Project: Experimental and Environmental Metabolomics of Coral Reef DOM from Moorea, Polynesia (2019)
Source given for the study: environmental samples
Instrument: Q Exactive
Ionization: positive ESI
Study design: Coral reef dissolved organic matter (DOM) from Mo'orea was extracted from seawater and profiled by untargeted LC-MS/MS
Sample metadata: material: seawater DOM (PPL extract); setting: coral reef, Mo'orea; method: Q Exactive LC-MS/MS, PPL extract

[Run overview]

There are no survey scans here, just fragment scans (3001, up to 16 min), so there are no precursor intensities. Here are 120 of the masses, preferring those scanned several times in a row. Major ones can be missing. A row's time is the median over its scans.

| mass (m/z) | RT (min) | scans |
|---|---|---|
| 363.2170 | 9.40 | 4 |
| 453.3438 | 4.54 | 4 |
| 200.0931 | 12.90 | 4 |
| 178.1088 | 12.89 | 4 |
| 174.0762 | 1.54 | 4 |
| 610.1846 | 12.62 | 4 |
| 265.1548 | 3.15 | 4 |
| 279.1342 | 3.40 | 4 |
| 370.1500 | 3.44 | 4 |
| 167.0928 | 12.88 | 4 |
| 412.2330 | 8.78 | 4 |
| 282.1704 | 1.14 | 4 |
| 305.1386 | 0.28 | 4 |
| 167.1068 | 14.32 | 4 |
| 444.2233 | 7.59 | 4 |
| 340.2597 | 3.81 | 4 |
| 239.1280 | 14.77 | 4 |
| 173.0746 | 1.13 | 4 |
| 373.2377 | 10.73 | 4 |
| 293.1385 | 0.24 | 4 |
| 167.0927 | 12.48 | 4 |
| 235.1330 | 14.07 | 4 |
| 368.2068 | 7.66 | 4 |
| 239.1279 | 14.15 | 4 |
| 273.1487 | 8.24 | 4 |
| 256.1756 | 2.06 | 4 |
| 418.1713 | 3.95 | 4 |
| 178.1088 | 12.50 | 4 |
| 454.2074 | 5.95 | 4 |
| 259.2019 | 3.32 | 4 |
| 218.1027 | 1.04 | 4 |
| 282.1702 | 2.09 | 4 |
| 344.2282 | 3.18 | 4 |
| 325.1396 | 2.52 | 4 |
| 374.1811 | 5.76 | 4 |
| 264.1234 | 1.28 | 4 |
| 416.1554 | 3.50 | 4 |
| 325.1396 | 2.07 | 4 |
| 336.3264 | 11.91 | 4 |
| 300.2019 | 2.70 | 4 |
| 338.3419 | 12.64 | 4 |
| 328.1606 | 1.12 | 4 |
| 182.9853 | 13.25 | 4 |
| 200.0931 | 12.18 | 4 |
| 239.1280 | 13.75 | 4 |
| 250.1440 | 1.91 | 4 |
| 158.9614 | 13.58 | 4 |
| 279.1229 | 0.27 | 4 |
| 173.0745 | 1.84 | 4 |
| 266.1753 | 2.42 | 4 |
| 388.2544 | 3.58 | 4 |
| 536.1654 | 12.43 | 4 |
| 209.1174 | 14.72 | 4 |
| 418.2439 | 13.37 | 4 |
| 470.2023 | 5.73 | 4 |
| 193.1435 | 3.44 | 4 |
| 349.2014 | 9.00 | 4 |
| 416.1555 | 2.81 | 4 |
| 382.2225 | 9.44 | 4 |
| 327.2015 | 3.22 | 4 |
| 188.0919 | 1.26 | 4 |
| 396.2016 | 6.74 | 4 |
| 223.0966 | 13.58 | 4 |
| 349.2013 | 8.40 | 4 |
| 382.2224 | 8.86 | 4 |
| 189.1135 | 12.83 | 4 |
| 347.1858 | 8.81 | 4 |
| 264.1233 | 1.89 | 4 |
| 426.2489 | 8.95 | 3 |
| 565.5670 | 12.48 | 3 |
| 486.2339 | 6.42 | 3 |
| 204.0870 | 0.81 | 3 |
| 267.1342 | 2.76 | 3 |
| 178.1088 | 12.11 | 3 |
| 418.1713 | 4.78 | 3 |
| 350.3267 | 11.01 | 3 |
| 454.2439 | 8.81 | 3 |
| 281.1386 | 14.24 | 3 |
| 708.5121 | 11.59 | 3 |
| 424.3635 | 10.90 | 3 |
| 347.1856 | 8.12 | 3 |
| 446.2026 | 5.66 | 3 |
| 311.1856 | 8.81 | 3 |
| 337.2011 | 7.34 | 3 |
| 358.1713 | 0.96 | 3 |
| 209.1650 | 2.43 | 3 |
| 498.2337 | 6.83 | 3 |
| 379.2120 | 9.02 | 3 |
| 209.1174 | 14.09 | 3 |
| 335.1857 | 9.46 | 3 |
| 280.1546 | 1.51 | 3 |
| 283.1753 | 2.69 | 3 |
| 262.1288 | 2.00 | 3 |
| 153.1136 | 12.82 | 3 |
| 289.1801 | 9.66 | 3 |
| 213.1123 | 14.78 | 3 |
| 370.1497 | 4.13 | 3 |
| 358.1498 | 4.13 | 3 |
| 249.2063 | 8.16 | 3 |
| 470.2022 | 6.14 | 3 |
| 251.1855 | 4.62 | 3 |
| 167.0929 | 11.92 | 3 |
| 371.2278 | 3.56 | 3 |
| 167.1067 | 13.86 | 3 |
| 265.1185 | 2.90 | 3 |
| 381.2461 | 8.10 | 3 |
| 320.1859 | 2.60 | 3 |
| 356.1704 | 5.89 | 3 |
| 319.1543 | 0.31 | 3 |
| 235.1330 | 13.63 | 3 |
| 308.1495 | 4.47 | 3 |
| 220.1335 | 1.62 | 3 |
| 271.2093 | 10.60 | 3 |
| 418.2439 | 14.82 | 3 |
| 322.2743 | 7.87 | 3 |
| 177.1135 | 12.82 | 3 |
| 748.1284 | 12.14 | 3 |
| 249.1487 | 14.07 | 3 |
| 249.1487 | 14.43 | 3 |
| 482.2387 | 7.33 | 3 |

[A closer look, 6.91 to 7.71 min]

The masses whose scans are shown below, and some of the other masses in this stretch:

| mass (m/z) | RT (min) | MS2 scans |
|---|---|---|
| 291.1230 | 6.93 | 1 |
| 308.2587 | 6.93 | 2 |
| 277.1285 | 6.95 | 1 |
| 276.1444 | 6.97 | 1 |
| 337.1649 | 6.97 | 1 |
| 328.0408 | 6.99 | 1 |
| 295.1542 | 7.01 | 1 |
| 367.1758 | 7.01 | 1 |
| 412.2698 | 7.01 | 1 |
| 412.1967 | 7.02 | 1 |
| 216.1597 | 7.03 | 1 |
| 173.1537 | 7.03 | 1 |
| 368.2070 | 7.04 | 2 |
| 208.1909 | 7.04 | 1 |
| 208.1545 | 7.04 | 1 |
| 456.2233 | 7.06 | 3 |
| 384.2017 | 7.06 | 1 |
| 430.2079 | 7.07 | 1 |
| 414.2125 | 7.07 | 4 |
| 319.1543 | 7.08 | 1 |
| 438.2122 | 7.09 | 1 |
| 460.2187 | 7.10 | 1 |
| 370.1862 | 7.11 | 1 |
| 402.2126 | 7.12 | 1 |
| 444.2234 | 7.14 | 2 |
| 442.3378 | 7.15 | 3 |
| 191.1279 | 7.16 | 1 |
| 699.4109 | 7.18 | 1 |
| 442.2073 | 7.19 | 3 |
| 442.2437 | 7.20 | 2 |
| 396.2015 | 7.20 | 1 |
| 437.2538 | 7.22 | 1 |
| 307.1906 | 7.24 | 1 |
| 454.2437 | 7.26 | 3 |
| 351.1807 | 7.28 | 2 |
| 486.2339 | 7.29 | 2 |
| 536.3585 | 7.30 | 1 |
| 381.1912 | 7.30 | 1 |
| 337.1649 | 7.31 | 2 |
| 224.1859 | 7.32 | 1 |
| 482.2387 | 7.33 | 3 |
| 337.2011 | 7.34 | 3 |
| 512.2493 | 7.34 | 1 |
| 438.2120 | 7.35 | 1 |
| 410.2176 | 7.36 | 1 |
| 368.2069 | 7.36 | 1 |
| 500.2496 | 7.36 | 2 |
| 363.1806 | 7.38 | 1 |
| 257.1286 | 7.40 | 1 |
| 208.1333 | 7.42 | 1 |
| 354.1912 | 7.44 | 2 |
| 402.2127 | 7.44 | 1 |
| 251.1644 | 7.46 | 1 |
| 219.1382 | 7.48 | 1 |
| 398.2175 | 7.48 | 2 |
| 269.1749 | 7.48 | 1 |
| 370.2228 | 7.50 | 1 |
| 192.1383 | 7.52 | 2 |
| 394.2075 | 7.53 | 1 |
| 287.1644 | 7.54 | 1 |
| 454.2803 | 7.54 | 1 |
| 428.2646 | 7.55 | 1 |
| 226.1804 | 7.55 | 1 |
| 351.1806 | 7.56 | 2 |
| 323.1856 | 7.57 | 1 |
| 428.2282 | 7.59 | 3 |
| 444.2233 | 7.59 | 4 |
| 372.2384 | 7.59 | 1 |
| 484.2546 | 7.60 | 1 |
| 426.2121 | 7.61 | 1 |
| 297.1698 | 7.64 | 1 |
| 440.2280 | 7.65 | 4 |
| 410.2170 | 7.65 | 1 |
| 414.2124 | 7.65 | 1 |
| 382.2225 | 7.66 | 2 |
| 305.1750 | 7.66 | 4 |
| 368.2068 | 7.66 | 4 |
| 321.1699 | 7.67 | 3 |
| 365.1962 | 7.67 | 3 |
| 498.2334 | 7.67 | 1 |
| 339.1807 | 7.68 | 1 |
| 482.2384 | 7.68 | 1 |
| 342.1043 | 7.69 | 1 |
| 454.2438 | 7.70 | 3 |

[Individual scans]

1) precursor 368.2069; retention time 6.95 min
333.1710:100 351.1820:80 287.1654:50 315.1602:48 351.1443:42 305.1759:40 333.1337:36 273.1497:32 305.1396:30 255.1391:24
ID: Ion C19H30NO6+, likely [M+NH4]+ of C19H26O6; structure open.
Assigned peaks: 255.1391 C17H19O2+ | 273.1497 C17H21O3+ | 287.1654 C18H23O3+ | 305.1396 C17H21O5+ | 305.1759 C18H25O4+ loss of CH5NO2 | 315.1602 C19H23O4+ loss of 2 H2O + NH3 | 333.1710 C19H25O5+ loss of H2O + NH3

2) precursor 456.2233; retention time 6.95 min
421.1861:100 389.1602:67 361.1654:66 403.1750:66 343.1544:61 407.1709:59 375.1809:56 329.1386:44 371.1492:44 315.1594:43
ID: Ion C22H34NO9+, likely [M+NH4]+ of C22H30O9; structure open.
Assigned peaks: 315.1594 C19H23O4+ | 329.1386 C19H21O5+ | 343.1544 C20H23O5+ | 361.1654 C20H25O6+ | 371.1492 C21H23O6+ | 375.1809 C21H27O6+ | 389.1602 C21H25O7+ | 403.1750 C22H27O7+ loss of 2 H2O + NH3 | 407.1709 C21H27O8+ | 421.1861 C22H29O8+ loss of H2O + NH3

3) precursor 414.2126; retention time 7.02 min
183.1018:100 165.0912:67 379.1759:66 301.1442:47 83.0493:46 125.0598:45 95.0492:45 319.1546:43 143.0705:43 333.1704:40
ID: Ion formula C20H32NO8+; adduct and structure open.
Assigned peaks: 83.0493 C5H7O+ | 95.0492 C6H7O+ | 125.0598 C7H9O2+ | 143.0705 C7H11O3+ | 165.0912 C10H13O2+ | 183.1018 C10H15O3+ | 301.1442 C18H21O4+ | 319.1546 C18H23O5+ | 333.1704 C19H25O5+ | 379.1759 C20H27O7+ loss of H2O + NH3

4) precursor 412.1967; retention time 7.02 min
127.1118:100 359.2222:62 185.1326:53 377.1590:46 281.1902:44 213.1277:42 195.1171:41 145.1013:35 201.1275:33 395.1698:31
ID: Ion C20H30NO8+, likely [M+NH4]+ of C20H26O8; structure open.
Assigned peaks: 127.1118 C8H15O+ | 185.1326 C14H17+ | 195.1171 C15H15+ | 201.1275 C14H17O+ | 213.1277 C15H17O+ | 377.1590 C20H25O7+ loss of H2O + NH3 | 395.1698 C20H27O8+ loss of NH3

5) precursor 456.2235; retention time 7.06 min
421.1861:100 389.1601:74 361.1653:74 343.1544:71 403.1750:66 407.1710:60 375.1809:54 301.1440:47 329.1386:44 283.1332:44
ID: Ion C22H34NO9+, likely [M+NH4]+ of C22H30O9; structure open.
Assigned peaks: 329.1386 C19H21O5+ | 343.1544 C20H23O5+ | 361.1653 C20H25O6+ | 375.1809 C21H27O6+ | 389.1601 C21H25O7+ | 403.1750 C22H27O7+ loss of 2 H2O + NH3 | 407.1710 C21H27O8+ | 421.1861 C22H29O8+ loss of H2O + NH3

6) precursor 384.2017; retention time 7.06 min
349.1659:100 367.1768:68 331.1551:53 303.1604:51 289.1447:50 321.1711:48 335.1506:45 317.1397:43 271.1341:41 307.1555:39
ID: Ion C19H30NO7+, likely [M+NH4]+ of C19H26O7; structure open.
Assigned peaks: 271.1341 C17H19O3+ | 289.1447 C17H21O4+ | 303.1604 C18H23O4+ | 317.1397 C18H21O5+ | 331.1551 C19H23O5+ loss of 2 H2O + NH3 | 349.1659 C19H25O6+ loss of H2O + NH3 | 367.1768 C19H27O7+ loss of NH3

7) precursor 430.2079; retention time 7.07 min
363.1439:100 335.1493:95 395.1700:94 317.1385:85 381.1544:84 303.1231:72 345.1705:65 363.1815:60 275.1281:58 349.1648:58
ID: Ion C20H32NO9+, likely [M+NH4]+ of C20H28O9; structure open.
Assigned peaks: 303.1231 C17H19O5+ | 317.1385 C18H21O5+ | 335.1493 C18H23O6+ | 349.1648 C19H25O6+ | 363.1439 C19H23O7+ | 381.1544 C19H25O8+ | 395.1700 C20H27O8+ loss of H2O + NH3

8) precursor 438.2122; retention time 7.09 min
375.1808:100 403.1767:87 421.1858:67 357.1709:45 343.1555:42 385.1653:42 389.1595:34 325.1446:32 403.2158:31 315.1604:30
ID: Ion C22H32NO8+, likely [M+NH4]+ of C22H28O8; structure open.
Assigned peaks: 315.1604 C19H23O4+ | 325.1446 C20H21O4+ | 343.1555 C20H23O5+ | 357.1709 C21H25O5+ | 375.1808 C21H27O6+ loss of CH5NO2 | 385.1653 C22H25O6+ loss of 2 H2O + NH3 | 389.1595 C21H25O7+ | 403.1767 C22H27O7+ loss of H2O + NH3 | 421.1858 C22H29O8+ loss of NH3

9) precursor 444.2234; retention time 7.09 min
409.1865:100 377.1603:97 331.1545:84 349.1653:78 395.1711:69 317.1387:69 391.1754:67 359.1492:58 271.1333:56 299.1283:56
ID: Ion C21H34NO9+, likely [M+NH4]+ of C21H30O9; structure open.
Assigned peaks: 299.1283 C18H19O4+ | 317.1387 C18H21O5+ | 331.1545 C19H23O5+ | 349.1653 C19H25O6+ | 359.1492 C20H23O6+ | 377.1603 C20H25O7+ | 391.1754 C21H27O7+ loss of 2 H2O + NH3 | 395.1711 C20H27O8+ | 409.1865 C21H29O8+ loss of H2O + NH3

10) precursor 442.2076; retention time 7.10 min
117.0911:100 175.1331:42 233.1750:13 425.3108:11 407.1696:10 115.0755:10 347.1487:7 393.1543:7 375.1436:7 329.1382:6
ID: Ion C21H32NO9+, likely [M+NH4]+ of C21H28O9; structure open.
Assigned peaks: 115.0755 C6H11O2+ | 117.0911 C6H13O2+ | 175.1331 C9H19O3+ | 233.1750 C12H25O4+ | 329.1382 C19H21O5+ | 347.1487 C19H23O6+ | 375.1436 C20H23O7+ | 393.1543 C20H25O8+ | 407.1696 C21H27O8+ loss of H2O + NH3

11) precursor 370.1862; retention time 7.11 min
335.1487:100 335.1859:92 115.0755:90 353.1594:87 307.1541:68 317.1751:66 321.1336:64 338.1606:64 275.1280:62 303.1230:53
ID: Ion formula C18H28NO7+; adduct and structure open.
Assigned peaks: 115.0755 C6H11O2+ | 275.1280 C16H19O4+ | 303.1230 C17H19O5+ | 307.1541 C17H23O5+ loss of CH5NO2 | 321.1336 C17H21O6+ | 335.1487 C18H23O6+ loss of H2O + NH3 | 338.1606 C17H24NO6+ loss of CH4O | 353.1594 C18H25O7+ loss of NH3

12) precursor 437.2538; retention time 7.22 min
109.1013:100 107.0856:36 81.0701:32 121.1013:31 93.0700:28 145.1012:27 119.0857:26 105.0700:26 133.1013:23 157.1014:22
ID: Ion C24H37O7+, likely [M+H]+ of C24H36O7; structure open.
Assigned peaks: 81.0701 C6H9+ | 93.0700 C7H9+ | 105.0700 C8H9+ | 107.0856 C8H11+ | 109.1013 C8H13+ | 119.0857 C9H11+ | 121.1013 C9H13+ | 157.1014 C12H13+

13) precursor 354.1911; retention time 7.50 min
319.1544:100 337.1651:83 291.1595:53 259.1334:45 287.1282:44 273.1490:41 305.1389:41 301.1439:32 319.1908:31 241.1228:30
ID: Ion C18H28NO6+, likely [M+NH4]+ of C18H24O6; structure open.
Assigned peaks: 241.1228 C16H17O2+ | 259.1334 C16H19O3+ | 273.1490 C17H21O3+ | 287.1282 C17H19O4+ | 291.1595 C17H23O4+ loss of CH5NO2 | 301.1439 C18H21O4+ loss of 2 H2O + NH3 | 305.1389 C17H21O5+ | 319.1544 C18H23O5+ loss of H2O + NH3 | 337.1651 C18H25O6+ loss of NH3

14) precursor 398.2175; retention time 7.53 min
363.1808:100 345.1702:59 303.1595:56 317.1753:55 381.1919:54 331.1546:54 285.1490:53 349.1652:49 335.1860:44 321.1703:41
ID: Ion C20H32NO7+, likely [M+NH4]+ of C20H28O7; structure open.
Assigned peaks: 285.1490 C18H21O3+ | 303.1595 C18H23O4+ | 317.1753 C19H25O4+ | 321.1703 C18H25O5+ loss of C2H7NO2 | 331.1546 C19H23O5+ | 335.1860 C19H27O5+ loss of CH5NO2 | 345.1702 C20H25O5+ loss of 2 H2O + NH3 | 349.1652 C19H25O6+ | 363.1808 C20H27O6+ loss of H2O + NH3 | 381.1919 C20H29O7+ loss of NH3

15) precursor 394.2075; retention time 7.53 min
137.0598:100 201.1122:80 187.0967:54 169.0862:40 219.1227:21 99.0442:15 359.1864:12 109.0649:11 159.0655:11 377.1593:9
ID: Ion C17H32NO9+, likely [M+NH4]+ of C17H28O9; structure open.
Assigned peaks: 99.0442 C5H7O2+ | 109.0649 C7H9O+ | 137.0598 C8H9O2+ | 159.0655 C7H11O4+ | 169.0862 C9H13O3+ | 187.0967 C9H15O4+ | 201.1122 C10H17O4+ | 219.1227 C10H19O5+

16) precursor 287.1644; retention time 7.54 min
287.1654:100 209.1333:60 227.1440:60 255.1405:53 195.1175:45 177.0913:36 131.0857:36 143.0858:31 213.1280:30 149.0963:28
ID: Ion formula C18H23O3+; adduct and structure open.
Assigned peaks: 131.0857 C10H11+ | 143.0858 C11H11+ | 149.0963 C10H13O+ | 177.0913 C11H13O2+ | 195.1175 C15H15+ loss of C3H8O3 | 209.1333 C16H17+ loss of C2H6O3 | 213.1280 C15H17O+ loss of C3H6O2 | 227.1440 C16H19O+ loss of C2H4O2 | 287.1654 C18H23O3+ (precursor)

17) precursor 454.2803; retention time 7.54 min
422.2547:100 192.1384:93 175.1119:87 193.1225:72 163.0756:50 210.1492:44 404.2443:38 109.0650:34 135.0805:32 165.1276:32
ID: Ion formula C24H40NO7+; adduct and structure open.
Assigned peaks: 109.0650 C7H9O+ | 135.0805 C9H11O+ | 163.0756 C10H11O2+ | 165.1276 C11H17O+ | 175.1119 C12H15O+ | 192.1384 C12H18NO+ | 193.1225 C12H17O2+ | 210.1492 C12H20NO2+ | 404.2443 C23H34NO5+ | 422.2547 C23H36NO6+ loss of CH4O

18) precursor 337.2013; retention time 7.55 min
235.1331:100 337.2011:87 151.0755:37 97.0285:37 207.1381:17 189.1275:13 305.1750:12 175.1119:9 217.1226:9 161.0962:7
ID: Ion formula C19H29O5+; adduct and structure open.
Assigned peaks: 97.0285 C5H5O2+ | 151.0755 C9H11O2+ | 161.0962 C11H13O+ | 175.1119 C12H15O+ | 189.1275 C13H17O+ | 207.1381 C13H19O2+ | 217.1226 C14H17O2+ | 235.1331 C14H19O3+ | 305.1750 C18H25O4+ loss of CH4O | 337.2011 C19H29O5+ (precursor)

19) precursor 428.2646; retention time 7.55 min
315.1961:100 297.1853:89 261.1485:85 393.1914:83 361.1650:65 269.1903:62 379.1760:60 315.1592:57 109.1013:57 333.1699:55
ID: Ion C22H38NO7+, likely [M+NH4]+ of C22H34O7; structure open.
Assigned peaks: 109.1013 C8H13+ | 269.1903 C19H25O+ | 297.1853 C20H25O2+ | 315.1592 C19H23O4+ | 315.1961 C20H27O3+ | 333.1699 C19H25O5+

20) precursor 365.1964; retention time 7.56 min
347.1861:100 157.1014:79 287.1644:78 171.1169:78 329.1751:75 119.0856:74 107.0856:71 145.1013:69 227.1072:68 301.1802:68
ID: Ion formula C20H29O6+; adduct and structure open.
Assigned peaks: 107.0856 C8H11+ | 119.0856 C9H11+ | 157.1014 C12H13+ | 171.1169 C13H15+ | 287.1644 C18H23O3+ loss of C2H6O3 | 301.1802 C19H25O3+ loss of CH2O2 + H2O | 329.1751 C20H25O4+ loss of 2 H2O | 347.1861 C20H27O5+ loss of H2O

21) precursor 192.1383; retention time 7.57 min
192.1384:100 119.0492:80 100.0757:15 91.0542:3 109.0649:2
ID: C12H17NO, seen as [M+H]+; assigned to DEET, CCN(CC)C(=O)c1cccc(C)c1.
Assigned peaks: 100.0757 C5H10NO+ (piece *C(=O)N(CC)CC) | 119.0492 C8H7O+ (piece *C(=O)c1cccc(C)c1) | 192.1384 C12H18NO+ (precursor)
Structure candidates for C12H17NO [M+H]+, most likely first: DEET, CCN(CC)C(=O)c1cccc(C)c1 94% | other 6%

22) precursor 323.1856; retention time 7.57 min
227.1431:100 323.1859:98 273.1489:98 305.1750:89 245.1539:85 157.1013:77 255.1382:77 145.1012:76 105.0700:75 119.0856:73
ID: Ion C18H27O5+, likely [M+H]+ of C18H26O5; structure open.
Assigned peaks: 105.0700 C8H9+ | 119.0856 C9H11+ | 157.1013 C12H13+ | 227.1431 C16H19O+ | 245.1539 C16H21O2+ loss of C2H6O3 | 255.1382 C17H19O2+ | 273.1489 C17H21O3+ | 305.1750 C18H25O4+ loss of H2O | 323.1859 C18H27O5+ (precursor)

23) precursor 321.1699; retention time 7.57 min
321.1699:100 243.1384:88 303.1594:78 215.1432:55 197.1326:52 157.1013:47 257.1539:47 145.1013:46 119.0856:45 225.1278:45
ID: Ion formula C18H25O5+; adduct and structure open.
Assigned peaks: 119.0856 C9H11+ | 157.1013 C12H13+ | 197.1326 C15H17+ | 215.1432 C15H19O+ | 225.1278 C16H17O+ | 243.1384 C16H19O2+ loss of C2H6O3 | 257.1539 C17H21O2+ loss of CH2O2 + H2O | 303.1594 C18H23O4+ loss of H2O | 321.1699 C18H25O5+ (precursor)

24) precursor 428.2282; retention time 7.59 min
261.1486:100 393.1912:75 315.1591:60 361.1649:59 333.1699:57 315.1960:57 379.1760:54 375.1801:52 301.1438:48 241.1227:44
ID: Ion C21H34NO8+, likely [M+NH4]+ of C21H30O8; structure open.
Assigned peaks: 261.1486 C16H21O3+ | 301.1438 C18H21O4+ | 315.1591 C19H23O4+ | 315.1960 C20H27O3+ | 333.1699 C19H25O5+ | 361.1649 C20H25O6+ | 375.1801 C21H27O6+ loss of 2 H2O + NH3 | 379.1760 C20H27O7+ | 393.1912 C21H29O7+ loss of H2O + NH3

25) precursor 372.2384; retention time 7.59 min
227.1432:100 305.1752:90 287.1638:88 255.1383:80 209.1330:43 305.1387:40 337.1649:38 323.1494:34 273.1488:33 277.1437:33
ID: Ion C19H34NO6+, likely [M+NH4]+ of C19H30O6; structure open.
Assigned peaks: 209.1330 C16H17+ | 227.1432 C16H19O+ | 255.1383 C17H19O2+ | 273.1488 C17H21O3+ | 277.1437 C16H21O4+ | 287.1638 C18H23O3+ | 305.1752 C18H25O4+

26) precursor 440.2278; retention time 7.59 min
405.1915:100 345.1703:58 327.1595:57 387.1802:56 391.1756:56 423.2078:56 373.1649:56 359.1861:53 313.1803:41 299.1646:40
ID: Ion C22H34NO8+, likely [M+NH4]+ of C22H30O8; structure open.
Assigned peaks: 299.1646 C19H23O3+ | 313.1803 C20H25O3+ | 327.1595 C20H23O4+ | 345.1703 C20H25O5+ | 359.1861 C21H27O5+ | 373.1649 C21H25O6+ | 387.1802 C22H27O6+ loss of 2 H2O + NH3 | 391.1756 C21H27O7+ | 405.1915 C22H29O7+ loss of H2O + NH3

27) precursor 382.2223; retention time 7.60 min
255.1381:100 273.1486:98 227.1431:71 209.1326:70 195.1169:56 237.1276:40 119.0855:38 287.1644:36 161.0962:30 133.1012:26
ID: Ion C20H32NO6+, likely [M+NH4]+ of C20H28O6; structure open.
Assigned peaks: 119.0855 C9H11+ | 161.0962 C11H13O+ | 195.1169 C15H15+ | 209.1326 C16H17+ | 237.1276 C17H17O+ | 255.1381 C17H19O2+ | 273.1486 C17H21O3+ | 287.1644 C18H23O3+

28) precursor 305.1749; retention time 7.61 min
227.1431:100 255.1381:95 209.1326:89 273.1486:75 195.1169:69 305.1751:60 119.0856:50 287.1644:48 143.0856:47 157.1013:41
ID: Ion formula C18H25O4+; adduct and structure open.
Assigned peaks: 119.0856 C9H11+ | 143.0856 C11H11+ | 157.1013 C12H13+ | 195.1169 C15H15+ | 209.1326 C16H17+ | 227.1431 C16H19O+ loss of C2H6O3 | 255.1381 C17H19O2+ | 273.1486 C17H21O3+ loss of CH4O | 287.1644 C18H23O3+ loss of H2O | 305.1751 C18H25O4+ (precursor)

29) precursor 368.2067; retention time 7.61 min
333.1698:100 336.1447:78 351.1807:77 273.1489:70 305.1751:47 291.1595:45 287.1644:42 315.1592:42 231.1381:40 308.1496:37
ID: Ion formula C19H30NO6+; adduct and structure open.
Assigned peaks: 231.1381 C15H19O2+ | 273.1489 C17H21O3+ | 287.1644 C18H23O3+ | 291.1595 C17H23O4+ loss of C2H7NO2 | 305.1751 C18H25O4+ loss of CH5NO2 | 308.1496 C16H22NO5+ loss of C3H8O | 315.1592 C19H23O4+ loss of 2 H2O + NH3 | 333.1698 C19H25O5+ loss of H2O + NH3 | 351.1807 C19H27O6+ loss of NH3

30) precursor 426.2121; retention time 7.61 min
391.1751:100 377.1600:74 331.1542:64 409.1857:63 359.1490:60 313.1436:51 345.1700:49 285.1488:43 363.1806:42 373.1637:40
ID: Ion C21H32NO8+, likely [M+NH4]+ of C21H28O8; structure open.
Assigned peaks: 285.1488 C18H21O3+ | 313.1436 C19H21O4+ | 331.1542 C19H23O5+ | 345.1700 C20H25O5+ | 359.1490 C20H23O6+ | 363.1806 C20H27O6+ loss of CH5NO2 | 373.1637 C21H25O6+ loss of 2 H2O + NH3 | 377.1600 C20H25O7+ | 391.1751 C21H27O7+ loss of H2O + NH3 | 409.1857 C21H29O8+ loss of NH3

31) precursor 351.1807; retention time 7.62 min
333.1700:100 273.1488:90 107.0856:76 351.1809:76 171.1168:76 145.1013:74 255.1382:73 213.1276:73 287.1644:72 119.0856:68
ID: Ion formula C19H27O6+; adduct and structure open.
Assigned peaks: 107.0856 C8H11+ | 119.0856 C9H11+ | 171.1168 C13H15+ | 213.1276 C15H17O+ | 255.1382 C17H19O2+ | 273.1488 C17H21O3+ loss of C2H6O3 | 287.1644 C18H23O3+ loss of CH2O2 + H2O | 333.1700 C19H25O5+ loss of H2O | 351.1809 C19H27O6+ (precursor)

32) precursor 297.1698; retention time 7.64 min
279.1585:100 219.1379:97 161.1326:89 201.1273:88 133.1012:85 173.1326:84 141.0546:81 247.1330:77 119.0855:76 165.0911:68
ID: C16H24O5, [M+H]+: COC(=O)C1=CC(O)C23OOC1CC2(C)CCC3C(C)C or an isomer (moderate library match). Ambiguous: COC(=O)C1=CC(O)C23OC1CC2(C)CCC(C(C)C)O3 fits too.
Assigned peaks: 119.0855 C9H11+ | 161.1326 C12H17+ | 173.1326 C13H17+ | 201.1273 C14H17O+ | 219.1379 C14H19O2+ loss of C2H6O3 | 247.1330 C15H19O3+ | 279.1585 C16H23O4+ loss of H2O

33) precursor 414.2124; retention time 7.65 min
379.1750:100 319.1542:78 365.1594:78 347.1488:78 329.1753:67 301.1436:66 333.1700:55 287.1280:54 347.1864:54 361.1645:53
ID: Ion C20H32NO8+, likely [M+NH4]+ of C20H28O8; structure open.
Assigned peaks: 287.1280 C17H19O4+ | 301.1436 C18H21O4+ | 319.1542 C18H23O5+ | 333.1700 C19H25O5+ | 347.1488 C19H23O6+ | 361.1645 C20H25O6+ loss of 2 H2O + NH3 | 365.1594 C19H25O7+ | 379.1750 C20H27O7+ loss of H2O + NH3

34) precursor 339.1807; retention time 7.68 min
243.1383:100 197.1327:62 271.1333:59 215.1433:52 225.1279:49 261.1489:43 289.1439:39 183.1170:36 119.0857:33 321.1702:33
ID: Ion formula C18H27O6+; adduct and structure open.
Assigned peaks: 119.0857 C9H11+ | 183.1170 C14H15+ | 197.1327 C15H17+ | 215.1433 C15H19O+ | 225.1279 C16H17O+ | 243.1383 C16H19O2+ | 261.1489 C16H21O3+ loss of C2H6O3 | 271.1333 C17H19O3+ | 289.1439 C17H21O4+ | 321.1702 C18H25O5+ loss of H2O

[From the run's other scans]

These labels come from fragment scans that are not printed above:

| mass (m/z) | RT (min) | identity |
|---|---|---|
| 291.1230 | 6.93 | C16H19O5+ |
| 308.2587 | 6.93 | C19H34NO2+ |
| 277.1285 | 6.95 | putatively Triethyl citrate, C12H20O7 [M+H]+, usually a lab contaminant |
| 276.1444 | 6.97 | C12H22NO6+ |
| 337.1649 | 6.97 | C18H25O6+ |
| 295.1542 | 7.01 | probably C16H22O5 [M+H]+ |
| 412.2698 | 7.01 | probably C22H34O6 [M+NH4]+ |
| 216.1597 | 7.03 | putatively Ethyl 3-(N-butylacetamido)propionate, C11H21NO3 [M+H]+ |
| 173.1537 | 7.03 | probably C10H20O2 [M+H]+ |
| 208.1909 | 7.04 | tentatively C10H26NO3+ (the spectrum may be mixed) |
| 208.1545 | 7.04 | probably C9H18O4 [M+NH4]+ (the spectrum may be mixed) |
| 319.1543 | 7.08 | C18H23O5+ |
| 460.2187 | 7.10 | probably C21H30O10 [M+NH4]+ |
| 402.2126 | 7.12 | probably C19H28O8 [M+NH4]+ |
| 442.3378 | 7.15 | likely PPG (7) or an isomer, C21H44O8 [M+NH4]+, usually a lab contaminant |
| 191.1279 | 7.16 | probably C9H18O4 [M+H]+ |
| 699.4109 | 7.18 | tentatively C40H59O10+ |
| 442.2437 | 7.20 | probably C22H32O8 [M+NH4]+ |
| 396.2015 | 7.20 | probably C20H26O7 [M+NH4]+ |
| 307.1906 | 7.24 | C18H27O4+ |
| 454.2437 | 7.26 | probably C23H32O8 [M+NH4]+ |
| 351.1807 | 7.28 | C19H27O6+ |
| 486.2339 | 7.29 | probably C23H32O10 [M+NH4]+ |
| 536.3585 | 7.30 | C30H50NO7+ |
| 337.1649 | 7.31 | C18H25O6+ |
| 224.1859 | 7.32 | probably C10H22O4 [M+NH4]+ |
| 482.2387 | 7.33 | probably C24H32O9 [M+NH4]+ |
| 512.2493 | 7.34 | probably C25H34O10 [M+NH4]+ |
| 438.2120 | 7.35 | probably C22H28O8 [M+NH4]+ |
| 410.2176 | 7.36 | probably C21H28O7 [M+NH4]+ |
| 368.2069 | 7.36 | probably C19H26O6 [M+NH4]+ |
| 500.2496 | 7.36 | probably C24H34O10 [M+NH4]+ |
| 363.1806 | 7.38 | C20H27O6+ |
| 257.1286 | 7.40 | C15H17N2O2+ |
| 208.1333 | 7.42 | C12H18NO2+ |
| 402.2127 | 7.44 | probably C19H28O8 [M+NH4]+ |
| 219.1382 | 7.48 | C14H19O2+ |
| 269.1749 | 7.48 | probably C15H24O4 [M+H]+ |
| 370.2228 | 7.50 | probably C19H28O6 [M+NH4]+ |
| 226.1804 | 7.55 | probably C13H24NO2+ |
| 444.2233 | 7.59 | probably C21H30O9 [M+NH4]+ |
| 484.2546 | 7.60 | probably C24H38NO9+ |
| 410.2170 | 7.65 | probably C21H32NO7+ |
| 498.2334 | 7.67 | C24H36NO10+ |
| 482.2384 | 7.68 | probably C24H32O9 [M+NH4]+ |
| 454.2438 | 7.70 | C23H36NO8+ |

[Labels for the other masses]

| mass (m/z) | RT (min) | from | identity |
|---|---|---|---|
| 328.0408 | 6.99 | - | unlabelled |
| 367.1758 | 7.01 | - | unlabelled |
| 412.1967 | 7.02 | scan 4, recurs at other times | probably C20H26O8 [M+NH4]+ (perhaps background, or a peak's tail) |
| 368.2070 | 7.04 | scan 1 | probably C19H26O6 [M+NH4]+ |
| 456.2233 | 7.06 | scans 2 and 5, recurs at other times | probably C22H30O9 [M+NH4]+ (perhaps background, or a peak's tail) |
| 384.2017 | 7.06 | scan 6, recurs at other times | probably C19H26O7 [M+NH4]+ (perhaps background, or a peak's tail) |
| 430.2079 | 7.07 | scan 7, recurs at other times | probably C20H28O9 [M+NH4]+ (perhaps background, or a peak's tail) |
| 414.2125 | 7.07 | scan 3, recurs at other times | C20H32NO8+ (perhaps background, or a peak's tail) |
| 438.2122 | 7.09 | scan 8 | probably C22H28O8 [M+NH4]+ |
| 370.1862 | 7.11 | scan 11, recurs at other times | C18H28NO7+ (perhaps background, or a peak's tail) |
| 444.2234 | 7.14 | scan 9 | probably C21H30O9 [M+NH4]+ |
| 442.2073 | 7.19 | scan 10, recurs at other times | probably C21H28O9 [M+NH4]+ (perhaps background, or a peak's tail) |
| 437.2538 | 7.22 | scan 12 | probably C24H36O7 [M+H]+ |
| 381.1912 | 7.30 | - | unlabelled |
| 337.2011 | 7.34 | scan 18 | C19H29O5+ |
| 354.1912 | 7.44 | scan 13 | probably C18H24O6 [M+NH4]+ |
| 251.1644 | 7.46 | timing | probably [M+H-H2O]+ of the molecule that gives 269.1749 (C15H24O4) |
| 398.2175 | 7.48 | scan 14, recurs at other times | probably C20H28O7 [M+NH4]+ (perhaps background, or a peak's tail) |
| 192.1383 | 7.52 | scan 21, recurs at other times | DEET, C12H17NO [M+H]+ (perhaps background, or a peak's tail) |
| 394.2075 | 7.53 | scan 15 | probably C17H28O9 [M+NH4]+ |
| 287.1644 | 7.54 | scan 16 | C18H23O3+ |
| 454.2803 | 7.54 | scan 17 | C24H40NO7+ |
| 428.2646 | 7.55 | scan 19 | probably C22H34O7 [M+NH4]+ |
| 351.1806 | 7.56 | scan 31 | C19H27O6+ |
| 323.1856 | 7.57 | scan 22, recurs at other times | probably C18H26O5 [M+H]+ (perhaps background, or a peak's tail) |
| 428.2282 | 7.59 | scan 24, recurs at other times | probably C21H30O8 [M+NH4]+ (perhaps background, or a peak's tail) |
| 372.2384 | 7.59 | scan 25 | probably C19H30O6 [M+NH4]+ |
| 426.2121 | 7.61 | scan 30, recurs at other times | probably C21H28O8 [M+NH4]+ (perhaps background, or a peak's tail) |
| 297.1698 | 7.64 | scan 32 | tentatively COC(=O)C1=CC(O)C23OOC1CC2(C)CCC3C(C)C or an isomer, C16H24O5 [M+H]+ |
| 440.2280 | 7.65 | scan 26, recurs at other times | probably C22H30O8 [M+NH4]+ (perhaps background, or a peak's tail) |
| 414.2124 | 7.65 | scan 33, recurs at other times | probably C20H28O8 [M+NH4]+ (perhaps background, or a peak's tail) |
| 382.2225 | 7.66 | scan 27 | probably C20H28O6 [M+NH4]+ |
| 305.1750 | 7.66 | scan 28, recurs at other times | C18H25O4+ (perhaps background, or a peak's tail) |
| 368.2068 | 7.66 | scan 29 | C19H30NO6+ |
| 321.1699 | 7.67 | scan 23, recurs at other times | C18H25O5+ (perhaps background, or a peak's tail) |
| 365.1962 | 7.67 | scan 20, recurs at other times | C20H29O6+ (perhaps background, or a peak's tail) |
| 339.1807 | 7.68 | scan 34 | C18H27O6+ |
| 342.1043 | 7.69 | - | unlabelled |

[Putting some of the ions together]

- At 7.48 min, 2 masses probably come from one molecule, C15H24O4: 269.1749 [M+H]+ and 251.1644 [M+H-H2O]+.